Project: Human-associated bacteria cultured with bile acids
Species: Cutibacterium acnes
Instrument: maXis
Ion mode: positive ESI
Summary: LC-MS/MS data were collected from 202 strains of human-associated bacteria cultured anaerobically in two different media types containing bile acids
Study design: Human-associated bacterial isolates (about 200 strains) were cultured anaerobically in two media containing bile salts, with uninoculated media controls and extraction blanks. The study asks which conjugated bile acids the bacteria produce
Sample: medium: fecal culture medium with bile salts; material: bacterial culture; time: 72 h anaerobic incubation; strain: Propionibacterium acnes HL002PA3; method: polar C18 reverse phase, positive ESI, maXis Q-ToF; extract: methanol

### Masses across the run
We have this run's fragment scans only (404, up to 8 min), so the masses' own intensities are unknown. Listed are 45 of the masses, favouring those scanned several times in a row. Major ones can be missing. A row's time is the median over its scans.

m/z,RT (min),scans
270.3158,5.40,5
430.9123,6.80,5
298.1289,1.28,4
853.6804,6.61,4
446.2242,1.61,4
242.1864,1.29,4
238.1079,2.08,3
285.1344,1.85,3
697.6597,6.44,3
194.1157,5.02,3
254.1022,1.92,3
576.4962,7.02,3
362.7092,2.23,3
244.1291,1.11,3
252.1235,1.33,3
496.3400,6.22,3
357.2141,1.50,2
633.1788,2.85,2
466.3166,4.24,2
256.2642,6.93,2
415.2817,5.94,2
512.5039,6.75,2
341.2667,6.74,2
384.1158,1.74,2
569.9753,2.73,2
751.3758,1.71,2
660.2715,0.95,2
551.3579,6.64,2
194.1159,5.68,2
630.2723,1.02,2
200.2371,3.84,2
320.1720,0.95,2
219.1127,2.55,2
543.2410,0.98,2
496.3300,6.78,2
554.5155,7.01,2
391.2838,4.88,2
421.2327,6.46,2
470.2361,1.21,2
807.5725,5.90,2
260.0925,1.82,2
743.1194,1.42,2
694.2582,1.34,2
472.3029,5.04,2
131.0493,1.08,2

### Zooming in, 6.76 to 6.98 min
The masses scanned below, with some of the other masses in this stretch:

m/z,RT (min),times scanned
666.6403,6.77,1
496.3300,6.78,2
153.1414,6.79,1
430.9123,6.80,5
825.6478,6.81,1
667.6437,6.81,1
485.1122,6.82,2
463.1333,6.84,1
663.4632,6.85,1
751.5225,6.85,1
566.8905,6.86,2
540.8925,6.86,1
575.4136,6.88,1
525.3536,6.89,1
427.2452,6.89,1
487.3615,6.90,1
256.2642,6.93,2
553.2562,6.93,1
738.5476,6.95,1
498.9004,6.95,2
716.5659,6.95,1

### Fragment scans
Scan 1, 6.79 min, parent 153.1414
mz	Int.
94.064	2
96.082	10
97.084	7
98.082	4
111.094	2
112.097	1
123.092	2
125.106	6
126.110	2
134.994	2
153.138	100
Precursor loses C3H6 to 111.094.

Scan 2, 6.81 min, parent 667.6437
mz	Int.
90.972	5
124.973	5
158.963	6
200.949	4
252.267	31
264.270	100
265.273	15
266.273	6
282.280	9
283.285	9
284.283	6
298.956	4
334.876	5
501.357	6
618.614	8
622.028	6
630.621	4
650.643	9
Tentatively the lipid Cer 42:1;O3 (C42H83NO4, [M+H]+). The selected precursor is its M+1 isotope peak.

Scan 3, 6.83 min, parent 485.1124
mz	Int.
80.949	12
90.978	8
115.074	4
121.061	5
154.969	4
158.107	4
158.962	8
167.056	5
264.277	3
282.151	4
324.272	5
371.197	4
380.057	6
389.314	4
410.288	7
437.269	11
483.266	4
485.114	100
The ion is C23H21F3N2NaO3S+. This ion alone may not settle the call.

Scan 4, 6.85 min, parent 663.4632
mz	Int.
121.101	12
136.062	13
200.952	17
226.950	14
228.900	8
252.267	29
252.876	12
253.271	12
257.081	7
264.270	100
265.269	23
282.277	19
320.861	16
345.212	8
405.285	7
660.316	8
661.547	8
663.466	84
Low-mass fragments fit 121.101 C9H13+.

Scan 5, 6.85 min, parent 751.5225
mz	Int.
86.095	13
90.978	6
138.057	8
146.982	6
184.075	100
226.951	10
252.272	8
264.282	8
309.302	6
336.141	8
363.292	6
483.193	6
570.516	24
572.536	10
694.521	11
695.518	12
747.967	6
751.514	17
Best ion formula, uncertain: C38H76N2O10P+.

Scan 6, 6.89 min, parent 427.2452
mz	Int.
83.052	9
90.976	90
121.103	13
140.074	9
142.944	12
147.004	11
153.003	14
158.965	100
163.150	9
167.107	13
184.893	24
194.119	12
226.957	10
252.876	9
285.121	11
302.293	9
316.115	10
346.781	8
Best ion formula, uncertain: C24H36NaO5+. A better scan would help confirm this. Much of the strong signal is not assigned to this ion.

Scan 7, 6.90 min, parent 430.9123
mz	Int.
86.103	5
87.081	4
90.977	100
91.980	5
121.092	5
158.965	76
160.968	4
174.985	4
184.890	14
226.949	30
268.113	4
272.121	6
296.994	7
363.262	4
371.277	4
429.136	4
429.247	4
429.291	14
Reads as salt cluster ion.

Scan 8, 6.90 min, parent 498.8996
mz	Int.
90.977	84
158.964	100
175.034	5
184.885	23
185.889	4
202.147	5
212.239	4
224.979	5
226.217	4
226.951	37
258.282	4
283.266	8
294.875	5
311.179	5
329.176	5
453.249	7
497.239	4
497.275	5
Reads as salt cluster ion.

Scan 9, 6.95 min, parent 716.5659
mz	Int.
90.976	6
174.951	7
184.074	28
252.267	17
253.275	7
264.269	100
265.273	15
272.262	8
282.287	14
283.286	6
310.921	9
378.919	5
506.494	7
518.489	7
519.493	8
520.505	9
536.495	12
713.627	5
Lipid HexCer 34:1;O3 (C40H77NO9, [M+H]+); chains and positions are not fixed.
Peak formulas, by exact mass: 264.269 C18H34N+; 506.494 C33H64NO2+; 519.493 C38H63+; 536.495 C38H64O+•

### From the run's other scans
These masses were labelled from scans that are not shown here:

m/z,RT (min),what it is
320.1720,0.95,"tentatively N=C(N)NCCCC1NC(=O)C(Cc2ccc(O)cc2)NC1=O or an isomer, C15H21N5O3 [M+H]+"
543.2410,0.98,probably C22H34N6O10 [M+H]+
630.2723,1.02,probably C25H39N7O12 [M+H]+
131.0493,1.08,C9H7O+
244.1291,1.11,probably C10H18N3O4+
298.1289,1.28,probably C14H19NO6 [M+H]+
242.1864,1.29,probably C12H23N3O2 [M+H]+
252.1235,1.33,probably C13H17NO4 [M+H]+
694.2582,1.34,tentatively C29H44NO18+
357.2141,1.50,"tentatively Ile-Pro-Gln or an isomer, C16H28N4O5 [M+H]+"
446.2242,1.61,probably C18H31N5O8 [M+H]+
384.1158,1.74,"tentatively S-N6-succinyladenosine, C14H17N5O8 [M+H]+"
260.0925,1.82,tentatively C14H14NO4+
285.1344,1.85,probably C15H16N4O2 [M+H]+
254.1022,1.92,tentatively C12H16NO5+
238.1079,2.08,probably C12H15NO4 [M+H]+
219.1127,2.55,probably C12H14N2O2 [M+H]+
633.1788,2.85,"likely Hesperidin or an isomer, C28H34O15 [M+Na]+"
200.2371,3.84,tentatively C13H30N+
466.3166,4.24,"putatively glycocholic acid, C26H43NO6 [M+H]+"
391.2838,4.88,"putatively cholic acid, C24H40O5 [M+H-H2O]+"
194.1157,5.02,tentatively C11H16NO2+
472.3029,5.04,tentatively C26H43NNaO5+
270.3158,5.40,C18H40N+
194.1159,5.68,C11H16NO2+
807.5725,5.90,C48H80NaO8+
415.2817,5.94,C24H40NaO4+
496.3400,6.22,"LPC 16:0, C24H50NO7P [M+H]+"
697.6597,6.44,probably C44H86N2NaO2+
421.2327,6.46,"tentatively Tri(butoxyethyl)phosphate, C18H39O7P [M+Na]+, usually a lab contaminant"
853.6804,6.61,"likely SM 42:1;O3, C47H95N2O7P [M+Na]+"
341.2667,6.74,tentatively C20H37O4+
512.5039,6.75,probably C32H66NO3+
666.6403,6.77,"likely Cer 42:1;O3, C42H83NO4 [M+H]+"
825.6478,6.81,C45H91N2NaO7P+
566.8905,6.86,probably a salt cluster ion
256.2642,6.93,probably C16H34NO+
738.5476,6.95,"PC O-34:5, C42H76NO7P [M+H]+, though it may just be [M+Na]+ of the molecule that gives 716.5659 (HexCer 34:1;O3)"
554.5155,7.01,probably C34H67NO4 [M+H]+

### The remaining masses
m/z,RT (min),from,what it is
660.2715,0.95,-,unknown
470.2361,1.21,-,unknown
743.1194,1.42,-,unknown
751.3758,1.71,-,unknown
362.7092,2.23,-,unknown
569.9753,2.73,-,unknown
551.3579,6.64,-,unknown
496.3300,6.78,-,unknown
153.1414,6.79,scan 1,unknown
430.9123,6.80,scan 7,probably a salt cluster ion
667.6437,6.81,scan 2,perhaps an isotope peak of C42H84NO4+
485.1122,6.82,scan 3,probably C23H21F3N2NaO3S+
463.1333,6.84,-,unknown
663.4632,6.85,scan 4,unknown
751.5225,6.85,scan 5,tentatively C38H76N2O10P+
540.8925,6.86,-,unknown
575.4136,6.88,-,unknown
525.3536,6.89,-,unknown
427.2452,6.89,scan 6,tentatively C24H36NaO5+ (the spectrum may be mixed)
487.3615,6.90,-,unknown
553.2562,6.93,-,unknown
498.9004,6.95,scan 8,probably a salt cluster ion
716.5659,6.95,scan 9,"HexCer 34:1;O3, C40H77NO9 [M+H]+"
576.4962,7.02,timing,probably [M+Na]+ of the molecule that gives 554.5155 (C34H67NO4)

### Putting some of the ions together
- At 7.01 min, 2 masses probably come from one molecule, C34H67NO4: 554.5155 [M+H]+ and 576.4962 [M+Na]+.